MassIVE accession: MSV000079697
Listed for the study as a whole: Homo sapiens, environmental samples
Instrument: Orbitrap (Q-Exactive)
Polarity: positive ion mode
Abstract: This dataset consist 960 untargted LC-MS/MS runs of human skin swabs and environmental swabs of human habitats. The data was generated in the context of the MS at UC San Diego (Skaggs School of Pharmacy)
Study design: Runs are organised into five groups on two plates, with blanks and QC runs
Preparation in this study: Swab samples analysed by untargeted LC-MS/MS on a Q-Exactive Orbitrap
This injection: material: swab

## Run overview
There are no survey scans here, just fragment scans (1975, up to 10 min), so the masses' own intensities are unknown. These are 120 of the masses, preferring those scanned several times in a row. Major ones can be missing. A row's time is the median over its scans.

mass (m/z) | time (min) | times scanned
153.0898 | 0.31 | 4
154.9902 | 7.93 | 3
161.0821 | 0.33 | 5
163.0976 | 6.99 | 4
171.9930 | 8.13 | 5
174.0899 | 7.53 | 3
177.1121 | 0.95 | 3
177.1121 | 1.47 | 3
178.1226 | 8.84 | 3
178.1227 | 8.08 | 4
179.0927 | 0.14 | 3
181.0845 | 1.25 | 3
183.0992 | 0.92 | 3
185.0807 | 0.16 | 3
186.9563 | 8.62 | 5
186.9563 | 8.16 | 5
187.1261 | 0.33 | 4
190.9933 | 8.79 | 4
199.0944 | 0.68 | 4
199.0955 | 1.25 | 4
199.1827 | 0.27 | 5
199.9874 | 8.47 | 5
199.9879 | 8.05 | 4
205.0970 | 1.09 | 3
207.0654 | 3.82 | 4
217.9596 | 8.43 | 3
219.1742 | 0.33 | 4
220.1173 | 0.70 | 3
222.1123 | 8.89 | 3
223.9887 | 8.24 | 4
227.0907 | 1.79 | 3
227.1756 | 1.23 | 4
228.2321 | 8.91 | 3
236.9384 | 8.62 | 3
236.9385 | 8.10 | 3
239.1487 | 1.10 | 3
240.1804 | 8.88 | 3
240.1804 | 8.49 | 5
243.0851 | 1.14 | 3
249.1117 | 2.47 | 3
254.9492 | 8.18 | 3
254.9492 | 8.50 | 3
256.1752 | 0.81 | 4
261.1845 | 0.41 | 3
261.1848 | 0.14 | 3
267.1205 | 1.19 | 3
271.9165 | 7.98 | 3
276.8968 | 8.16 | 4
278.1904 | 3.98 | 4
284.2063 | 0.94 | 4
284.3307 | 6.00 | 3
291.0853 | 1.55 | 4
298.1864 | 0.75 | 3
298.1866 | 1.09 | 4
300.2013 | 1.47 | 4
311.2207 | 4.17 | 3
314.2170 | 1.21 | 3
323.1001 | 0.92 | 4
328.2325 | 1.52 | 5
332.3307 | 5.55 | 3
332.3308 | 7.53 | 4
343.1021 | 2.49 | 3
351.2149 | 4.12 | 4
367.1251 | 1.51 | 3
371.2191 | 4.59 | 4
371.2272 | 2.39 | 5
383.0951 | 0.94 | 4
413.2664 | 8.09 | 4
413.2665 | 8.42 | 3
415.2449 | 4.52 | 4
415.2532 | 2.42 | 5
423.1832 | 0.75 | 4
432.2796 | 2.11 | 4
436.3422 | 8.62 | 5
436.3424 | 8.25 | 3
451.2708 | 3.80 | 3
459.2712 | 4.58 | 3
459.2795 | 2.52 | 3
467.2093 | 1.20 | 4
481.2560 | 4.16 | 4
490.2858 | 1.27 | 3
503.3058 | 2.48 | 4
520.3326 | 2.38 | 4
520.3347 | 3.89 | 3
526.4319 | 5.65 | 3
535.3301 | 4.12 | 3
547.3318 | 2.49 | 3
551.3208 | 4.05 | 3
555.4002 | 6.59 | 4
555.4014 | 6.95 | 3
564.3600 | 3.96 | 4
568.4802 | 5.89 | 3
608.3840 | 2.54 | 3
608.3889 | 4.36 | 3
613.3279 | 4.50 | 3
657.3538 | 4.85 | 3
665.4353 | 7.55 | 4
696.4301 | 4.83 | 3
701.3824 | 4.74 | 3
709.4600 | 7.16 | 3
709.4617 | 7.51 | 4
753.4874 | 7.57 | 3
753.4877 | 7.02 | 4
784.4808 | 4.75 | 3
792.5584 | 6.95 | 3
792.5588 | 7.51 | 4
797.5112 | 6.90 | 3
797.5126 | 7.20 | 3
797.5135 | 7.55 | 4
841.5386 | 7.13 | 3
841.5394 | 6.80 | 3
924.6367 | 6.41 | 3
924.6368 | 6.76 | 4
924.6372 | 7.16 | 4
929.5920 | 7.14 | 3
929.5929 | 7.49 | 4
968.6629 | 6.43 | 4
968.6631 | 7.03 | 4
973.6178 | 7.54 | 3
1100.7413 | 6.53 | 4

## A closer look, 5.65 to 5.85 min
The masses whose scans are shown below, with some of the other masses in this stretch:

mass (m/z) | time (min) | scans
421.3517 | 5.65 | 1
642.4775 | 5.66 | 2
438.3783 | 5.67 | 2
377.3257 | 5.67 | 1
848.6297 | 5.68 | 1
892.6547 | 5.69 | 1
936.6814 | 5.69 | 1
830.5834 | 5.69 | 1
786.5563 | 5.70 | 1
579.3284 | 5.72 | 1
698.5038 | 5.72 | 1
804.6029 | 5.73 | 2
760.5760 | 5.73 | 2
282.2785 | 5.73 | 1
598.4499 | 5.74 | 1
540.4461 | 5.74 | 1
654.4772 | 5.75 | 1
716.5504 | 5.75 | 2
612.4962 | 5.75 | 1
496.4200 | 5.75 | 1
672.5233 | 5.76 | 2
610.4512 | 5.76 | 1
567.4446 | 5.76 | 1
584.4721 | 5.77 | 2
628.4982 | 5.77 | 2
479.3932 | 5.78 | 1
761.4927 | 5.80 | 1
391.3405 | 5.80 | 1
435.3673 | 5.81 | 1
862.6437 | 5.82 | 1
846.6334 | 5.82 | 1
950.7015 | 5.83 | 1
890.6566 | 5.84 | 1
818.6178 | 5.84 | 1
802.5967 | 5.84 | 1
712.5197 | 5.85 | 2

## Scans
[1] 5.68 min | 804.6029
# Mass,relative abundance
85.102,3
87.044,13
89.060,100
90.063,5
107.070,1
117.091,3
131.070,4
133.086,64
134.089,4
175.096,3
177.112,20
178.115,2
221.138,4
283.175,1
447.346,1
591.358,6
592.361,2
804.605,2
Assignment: Best ion formula, uncertain: C40H86NO14+. (p = 0.50).
Structure candidates for C40H82O14 [M+NH4]+, most likely first:
0.42 CCCCCCCCCCCCCCOCCOCCOCCOCCOCCOCCOCCOCCOCCOCCOCCOCCOCCO
0.58 not listed
Peak formulas, by exact mass:
804.605 = precursor
591.358 = C26H55O14+
131.070 = C6H11O3+
89.060 = C4H9O2+
87.044 = C4H7O2+

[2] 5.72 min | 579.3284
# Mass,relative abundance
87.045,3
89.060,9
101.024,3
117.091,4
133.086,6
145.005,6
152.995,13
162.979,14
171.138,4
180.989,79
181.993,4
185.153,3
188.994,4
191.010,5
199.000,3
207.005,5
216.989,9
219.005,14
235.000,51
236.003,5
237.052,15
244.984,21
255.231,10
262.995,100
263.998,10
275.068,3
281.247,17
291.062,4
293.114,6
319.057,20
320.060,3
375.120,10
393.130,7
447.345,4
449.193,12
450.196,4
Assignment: Best ion formula, uncertain: C28H52O10P+. (p = 0.67).
Peak formulas, by exact mass:
449.193 = C20H34O9P+
393.130 = C16H26O9P+
293.114 = C12H22O6P+
281.247 = C18H33O2+
262.995 = C8H8O8P+
255.231 = C16H31O2+
244.984 = C8H6O7P+
237.052 = C8H14O6P+
235.000 = C7H8O7P+
219.005 = C7H8O6P+
216.989 = C7H6O6P+
207.005 = C6H8O6P+
191.010 = C6H8O5P+
180.989 = C4H6O6P+
162.979 = C4H4O5P+
152.995 = C3H6O5P+
145.005 = C5H6O3P+
117.091 = C6H13O2+
89.060 = C4H9O2+

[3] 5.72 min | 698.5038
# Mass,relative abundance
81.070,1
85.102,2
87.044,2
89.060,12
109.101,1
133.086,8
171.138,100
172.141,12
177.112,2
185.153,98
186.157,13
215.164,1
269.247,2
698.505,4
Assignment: Tentatively CCCCCCCCC(=O)OCCOCCOCCOCCOCCOCCOCCOCCOCCOC(=O)CCCCCCC (C35H68O12, [M+NH4]+). (p = 0.69). Likely class: Fatty Acyls.
Structure candidates for C35H68O12 [M+NH4]+, most likely first:
0.69 CCCCCCCCC(=O)OCCOCCOCCOCCOCCOCCOCCOCCOCCOC(=O)CCCCCCC
0.04 CCCCCCCCC(=O)OCCOCCOCCOCCOCCOCCOCCOCCOCCOC(=O)C(CC)CCCC
0.27 not listed
Peak formulas, by exact mass:
698.505 = precursor
185.153 = C11H21O2+
171.138 = C10H19O2+
89.060 = C4H9O2+

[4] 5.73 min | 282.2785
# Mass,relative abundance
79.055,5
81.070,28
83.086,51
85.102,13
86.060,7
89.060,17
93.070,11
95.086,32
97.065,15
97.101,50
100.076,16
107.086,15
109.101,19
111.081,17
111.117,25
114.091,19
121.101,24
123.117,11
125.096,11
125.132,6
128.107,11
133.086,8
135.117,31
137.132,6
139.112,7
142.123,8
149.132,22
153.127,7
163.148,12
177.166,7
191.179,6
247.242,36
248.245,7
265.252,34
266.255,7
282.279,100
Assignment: Tentatively the lipid FA 18:1 amide (C18H35NO, [M+H]+). (p = 0.63).
Peak formulas, by exact mass:
282.279 = precursor
265.252 = C18H33O+ (loss of NH3)
247.242 = C18H31+ (loss of H2O + NH3)
153.127 = C10H17O+
149.132 = C11H17+
142.123 = C8H16NO+
139.112 = C9H15O+
137.132 = C10H17+
135.117 = C10H15+
128.107 = C7H14NO+
125.132 = C9H17+
125.096 = C8H13O+
123.117 = C9H15+
121.101 = C9H13+
114.091 = C6H12NO+
111.117 = C8H15+
111.081 = C7H11O+
109.101 = C8H13+
107.086 = C8H11+
100.076 = C5H10NO+
97.101 = C7H13+
97.065 = C6H9O+
95.086 = C7H11+
93.070 = C7H9+
86.060 = C4H8NO+
85.102 = C6H13+
83.086 = C6H11+
81.070 = C6H9+
79.055 = C6H7+

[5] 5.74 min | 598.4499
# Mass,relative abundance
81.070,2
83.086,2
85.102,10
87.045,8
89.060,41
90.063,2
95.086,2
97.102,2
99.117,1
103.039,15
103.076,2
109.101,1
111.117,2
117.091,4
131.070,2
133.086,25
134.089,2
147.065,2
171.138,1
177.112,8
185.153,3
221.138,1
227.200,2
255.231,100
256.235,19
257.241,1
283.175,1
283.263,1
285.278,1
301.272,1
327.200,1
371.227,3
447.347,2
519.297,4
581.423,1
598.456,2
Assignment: Tentatively CCCCCCCCCCCCCC(=O)OCCOCCOCCOCCOCCOCCOCCOCCO or a related isomer (C30H60O10, [M+NH4]+). (p = 0.53).
Peak formulas, by exact mass:
598.456 = precursor
255.231 = C16H31O2+
117.091 = C6H13O2+
103.039 = C4H7O3+
89.060 = C4H9O2+
87.045 = C4H7O2+
85.102 = C6H13+

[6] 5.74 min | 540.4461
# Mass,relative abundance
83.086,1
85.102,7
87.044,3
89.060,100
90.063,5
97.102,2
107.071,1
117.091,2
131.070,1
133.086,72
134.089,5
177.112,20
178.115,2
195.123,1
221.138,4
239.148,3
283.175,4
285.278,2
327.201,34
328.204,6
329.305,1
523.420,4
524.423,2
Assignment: Tentatively CCCCCCCCCCCCCCOCCOCCOCCOCCOCCOCCOCCO or a related isomer (C28H58O8, [M+NH4]+). (p = 0.60).
Peak formulas, by exact mass:
523.420 = C28H59O8+ (loss of NH3)
327.201 = C14H31O8+
85.102 = C6H13+

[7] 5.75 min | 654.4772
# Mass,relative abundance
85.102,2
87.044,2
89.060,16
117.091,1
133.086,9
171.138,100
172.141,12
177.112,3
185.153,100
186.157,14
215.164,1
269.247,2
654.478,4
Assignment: Likely formula C33H64O11 ([M+NH4]+, ion C33H68NO11+). (p = 0.93). Likely class: Fatty Acyls.
Structure candidates for C33H64O11 [M+NH4]+, most likely first:
0.48 CCCCCCCCC(=O)OCCOCCOCCOCCOCCOCCOCCOCCOC(=O)CCCCCCC
0.09 CCCCCCCCC(=O)OCCOCCOCCOCCOCCOCCOCCOCCOC(=O)C(CC)CCCC
0.43 not listed
Peak formulas, by exact mass:
654.478 = precursor
185.153 = C11H21O2+
171.138 = C10H19O2+
89.060 = C4H9O2+

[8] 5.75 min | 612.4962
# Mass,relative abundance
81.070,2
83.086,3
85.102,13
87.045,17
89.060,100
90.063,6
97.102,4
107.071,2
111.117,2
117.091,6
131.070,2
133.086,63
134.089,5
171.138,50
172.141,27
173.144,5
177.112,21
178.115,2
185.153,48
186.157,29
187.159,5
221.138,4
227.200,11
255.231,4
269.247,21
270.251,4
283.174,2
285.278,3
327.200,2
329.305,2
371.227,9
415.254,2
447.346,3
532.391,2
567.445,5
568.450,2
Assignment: Small ions: 117.091 C6H13O2+, 89.060 C4H9O2+, 87.045 C4H7O2+, 85.102 C6H13+.

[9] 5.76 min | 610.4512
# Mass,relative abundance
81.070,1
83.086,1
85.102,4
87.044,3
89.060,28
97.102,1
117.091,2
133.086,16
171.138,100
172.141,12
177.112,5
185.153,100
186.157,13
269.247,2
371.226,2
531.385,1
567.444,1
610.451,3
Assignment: Tentatively CCCCCCCCC(=O)OCCOCCOCCOCCOCCOCCOCCOC(=O)CCCCCCC (C31H60O10, [M+NH4]+). (p = 0.67).
Structure candidates for C31H60O10 [M+NH4]+, most likely first:
0.67 CCCCCCCCC(=O)OCCOCCOCCOCCOCCOCCOCCOC(=O)CCCCCCC
0.04 CCCCCCCCC(=O)OCCOCCOCCOCCOCCOCCOCCOC(=O)C(CC)CCCC
0.29 not listed
Peak formulas, by exact mass:
610.451 = precursor
185.153 = C11H21O2+
171.138 = C10H19O2+
89.060 = C4H9O2+
85.102 = C6H13+

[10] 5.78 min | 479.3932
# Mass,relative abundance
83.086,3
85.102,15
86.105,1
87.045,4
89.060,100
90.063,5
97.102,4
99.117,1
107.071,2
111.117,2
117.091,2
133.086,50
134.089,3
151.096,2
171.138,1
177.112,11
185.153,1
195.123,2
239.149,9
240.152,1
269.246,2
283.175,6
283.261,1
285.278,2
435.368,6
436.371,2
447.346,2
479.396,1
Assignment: Tentatively 3,6,9,12,15,18-Hexaoxadotriacontan-1-ol, CCCCCCCCCCCCCCOCCOCCOCCOCCOCCOCCO or a related isomer (C26H54O7, [M+H]+). (p = 0.57). Likely class: Organooxygen compounds.
Peak formulas, by exact mass:
479.396 = precursor
435.368 = C24H51O6+ (loss of C2H4O)
283.175 = C12H27O7+
239.149 = C10H23O6+
87.045 = C4H7O2+
85.102 = C6H13+

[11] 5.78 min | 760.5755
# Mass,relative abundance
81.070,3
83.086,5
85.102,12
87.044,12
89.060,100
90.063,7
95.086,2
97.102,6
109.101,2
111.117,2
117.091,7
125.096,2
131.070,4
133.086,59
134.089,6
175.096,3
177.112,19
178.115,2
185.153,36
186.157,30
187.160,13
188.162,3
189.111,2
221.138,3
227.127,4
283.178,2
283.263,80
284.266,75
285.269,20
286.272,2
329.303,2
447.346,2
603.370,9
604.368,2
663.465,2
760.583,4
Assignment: Tentatively CCCCCCCCCCCCCCOCCOCCOCCOCCOCCOCCOCCOCCOCCOCCOCCOCCO or a related isomer (C38H78O13, [M+NH4]+). (p = 0.51). Likely class: Organooxygen compounds.
Structure candidates for C38H78O13 [M+NH4]+, most likely first:
0.32 CCCCCCCCCCCCCCOCCOCCOCCOCCOCCOCCOCCOCCOCCOCCOCCOCCO
0.68 not listed
Peak formulas, by exact mass:
760.583 = precursor
283.263 = C18H35O2+
185.153 = C11H21O2+
131.070 = C6H11O3+
117.091 = C6H13O2+
97.102 = C7H13+
89.060 = C4H9O2+
87.044 = C4H7O2+
85.102 = C6H13+
83.086 = C6H11+

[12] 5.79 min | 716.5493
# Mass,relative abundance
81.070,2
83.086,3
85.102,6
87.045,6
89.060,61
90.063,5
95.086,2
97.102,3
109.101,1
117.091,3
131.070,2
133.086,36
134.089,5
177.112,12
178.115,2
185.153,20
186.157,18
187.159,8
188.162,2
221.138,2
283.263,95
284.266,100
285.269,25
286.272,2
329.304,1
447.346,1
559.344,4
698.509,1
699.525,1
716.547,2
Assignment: Best ion formula, uncertain: C36H78NO12+. This scan alone may not settle the call. (p = 0.73).
Peak formulas, by exact mass:
716.547 = precursor
283.263 = C18H35O2+
185.153 = C11H21O2+
89.060 = C4H9O2+
87.045 = C4H7O2+
85.102 = C6H13+

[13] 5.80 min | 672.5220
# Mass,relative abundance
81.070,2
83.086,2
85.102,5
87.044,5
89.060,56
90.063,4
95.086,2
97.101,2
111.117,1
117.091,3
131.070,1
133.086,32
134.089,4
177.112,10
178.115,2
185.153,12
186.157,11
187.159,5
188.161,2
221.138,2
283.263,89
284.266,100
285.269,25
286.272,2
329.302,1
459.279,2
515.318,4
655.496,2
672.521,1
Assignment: Best ion formula, uncertain: C34H74NO11+. (p = 0.81).
Peak formulas, by exact mass:
672.521 = precursor
283.263 = C18H35O2+
185.153 = C11H21O2+
89.060 = C4H9O2+
87.044 = C4H7O2+
85.102 = C6H13+

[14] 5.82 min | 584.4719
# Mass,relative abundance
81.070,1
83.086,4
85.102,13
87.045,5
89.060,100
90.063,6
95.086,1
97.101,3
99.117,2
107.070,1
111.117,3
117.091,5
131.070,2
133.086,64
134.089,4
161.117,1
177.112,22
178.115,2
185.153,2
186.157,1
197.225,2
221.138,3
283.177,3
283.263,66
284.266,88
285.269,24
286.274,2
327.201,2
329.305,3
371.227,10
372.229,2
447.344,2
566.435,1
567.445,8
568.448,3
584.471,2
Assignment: Tentatively CCCCCCCCOCCOCCOCCOCCOCCOCCOCCOCCOCCCCCC or a related isomer (C30H62O9, [M+NH4]+). This scan alone may not settle the call. (p = 0.51).
Peak formulas, by exact mass:
584.471 = precursor
567.445 = C30H63O9+ (loss of NH3)
371.227 = C16H35O9+
283.263 = C18H35O2+
117.091 = C6H13O2+
89.060 = C4H9O2+
87.045 = C4H7O2+
85.102 = C6H13+

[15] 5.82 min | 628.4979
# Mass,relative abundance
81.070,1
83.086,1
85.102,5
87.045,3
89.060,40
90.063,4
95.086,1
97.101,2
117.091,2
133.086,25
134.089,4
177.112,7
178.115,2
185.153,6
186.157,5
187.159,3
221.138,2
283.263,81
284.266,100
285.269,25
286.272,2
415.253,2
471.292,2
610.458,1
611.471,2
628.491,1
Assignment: Best ion formula, uncertain: C32H70NO10+. (p = 0.56).
Structure candidates for C32H66O10 [M+NH4]+, most likely first:
0.38 CCCCCCCCCCCCCCOCCOCCOCCOCCOCCOCCOCCOCCOCCO
0.62 not listed
Peak formulas, by exact mass:
283.263 = C18H35O2+
185.153 = C11H21O2+
89.060 = C4H9O2+
85.102 = C6H13+

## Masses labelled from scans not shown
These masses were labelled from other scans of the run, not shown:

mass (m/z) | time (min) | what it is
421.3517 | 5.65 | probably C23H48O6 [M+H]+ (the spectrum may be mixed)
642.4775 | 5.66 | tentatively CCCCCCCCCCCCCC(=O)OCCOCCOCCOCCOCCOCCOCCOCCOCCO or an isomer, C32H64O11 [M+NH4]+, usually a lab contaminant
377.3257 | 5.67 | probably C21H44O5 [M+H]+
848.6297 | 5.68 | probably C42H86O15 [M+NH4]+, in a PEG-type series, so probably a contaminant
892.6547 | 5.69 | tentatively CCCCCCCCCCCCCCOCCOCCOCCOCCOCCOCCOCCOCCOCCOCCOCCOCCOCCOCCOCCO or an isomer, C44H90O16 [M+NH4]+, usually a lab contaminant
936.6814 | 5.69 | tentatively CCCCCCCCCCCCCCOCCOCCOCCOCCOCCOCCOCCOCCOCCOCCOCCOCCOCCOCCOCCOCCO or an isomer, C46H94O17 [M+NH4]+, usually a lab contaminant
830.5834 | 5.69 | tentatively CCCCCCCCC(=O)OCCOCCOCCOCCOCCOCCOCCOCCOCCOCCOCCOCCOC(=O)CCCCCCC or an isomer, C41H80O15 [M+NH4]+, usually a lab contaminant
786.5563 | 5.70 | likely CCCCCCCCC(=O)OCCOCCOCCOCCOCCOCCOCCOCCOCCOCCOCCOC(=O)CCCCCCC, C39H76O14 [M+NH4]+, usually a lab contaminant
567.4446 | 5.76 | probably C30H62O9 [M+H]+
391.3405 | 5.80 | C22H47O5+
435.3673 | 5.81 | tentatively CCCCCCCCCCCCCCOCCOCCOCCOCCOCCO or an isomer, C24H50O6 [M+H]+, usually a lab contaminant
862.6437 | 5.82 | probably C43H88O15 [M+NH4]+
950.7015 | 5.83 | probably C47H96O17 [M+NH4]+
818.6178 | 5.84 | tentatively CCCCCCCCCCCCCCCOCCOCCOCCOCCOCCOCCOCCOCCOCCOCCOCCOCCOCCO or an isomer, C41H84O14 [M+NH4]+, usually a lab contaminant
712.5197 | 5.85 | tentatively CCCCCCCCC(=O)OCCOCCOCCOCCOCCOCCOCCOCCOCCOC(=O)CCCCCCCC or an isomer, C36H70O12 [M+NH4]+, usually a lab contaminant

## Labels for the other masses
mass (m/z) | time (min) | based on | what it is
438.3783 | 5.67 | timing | probably [M+NH4]+ of the molecule that gives 421.3517 (C23H48O6)
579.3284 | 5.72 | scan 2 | tentatively C28H52O10P+
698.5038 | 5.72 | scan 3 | tentatively CCCCCCCCC(=O)OCCOCCOCCOCCOCCOCCOCCOCCOCCOC(=O)CCCCCCC, C35H68O12 [M+NH4]+, usually a lab contaminant
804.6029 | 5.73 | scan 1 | tentatively C40H86NO14+, in a PEG-type series, so probably a contaminant
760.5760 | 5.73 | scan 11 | tentatively CCCCCCCCCCCCCCOCCOCCOCCOCCOCCOCCOCCOCCOCCOCCOCCOCCO or an isomer, C38H78O13 [M+NH4]+, usually a lab contaminant
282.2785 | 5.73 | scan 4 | tentatively FA 18:1 amide, C18H35NO [M+H]+, usually a lab contaminant
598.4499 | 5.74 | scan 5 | tentatively CCCCCCCCCCCCCC(=O)OCCOCCOCCOCCOCCOCCOCCOCCO or an isomer, C30H60O10 [M+NH4]+, usually a lab contaminant
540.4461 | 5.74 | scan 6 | tentatively CCCCCCCCCCCCCCOCCOCCOCCOCCOCCOCCOCCO or an isomer, C28H58O8 [M+NH4]+, usually a lab contaminant
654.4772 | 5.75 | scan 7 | probably C33H64O11 [M+NH4]+
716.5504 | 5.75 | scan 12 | tentatively C36H78NO12+, in a PEG-type series, so probably a contaminant
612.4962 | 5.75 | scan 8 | unknown
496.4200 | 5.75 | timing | probably [M+NH4]+ of the molecule that gives 479.3932 (tentatively 3,6,9,12,15,18-Hexaoxadotriacontan-1-ol or an isomer), usually a lab contaminant
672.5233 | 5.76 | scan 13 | tentatively C34H74NO11+, in a PEG-type series, so probably a contaminant
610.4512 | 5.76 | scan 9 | tentatively CCCCCCCCC(=O)OCCOCCOCCOCCOCCOCCOCCOC(=O)CCCCCCC, C31H60O10 [M+NH4]+, usually a lab contaminant
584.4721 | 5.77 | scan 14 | tentatively CCCCCCCCOCCOCCOCCOCCOCCOCCOCCOCCOCCCCCC or an isomer, C30H62O9 [M+NH4]+, usually a lab contaminant
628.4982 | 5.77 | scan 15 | tentatively C32H70NO10+, in a PEG-type series, so probably a contaminant
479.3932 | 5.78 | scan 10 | tentatively 3,6,9,12,15,18-Hexaoxadotriacontan-1-ol or an isomer, C26H54O7 [M+H]+, usually a lab contaminant
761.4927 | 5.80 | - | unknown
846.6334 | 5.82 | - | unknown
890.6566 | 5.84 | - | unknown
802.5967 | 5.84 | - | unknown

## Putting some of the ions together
- At 5.65 min, 2 masses probably come from one molecule, C23H48O6: 421.3517 [M+H]+ and 438.3783 [M+NH4]+.
- At 5.78 min, 2 masses probably come from one molecule, tentatively 3,6,9,12,15,18-Hexaoxadotriacontan-1-ol or an isomer (C26H54O7), usually a lab contaminant: 479.3932 [M+H]+ and 496.4200 [M+NH4]+.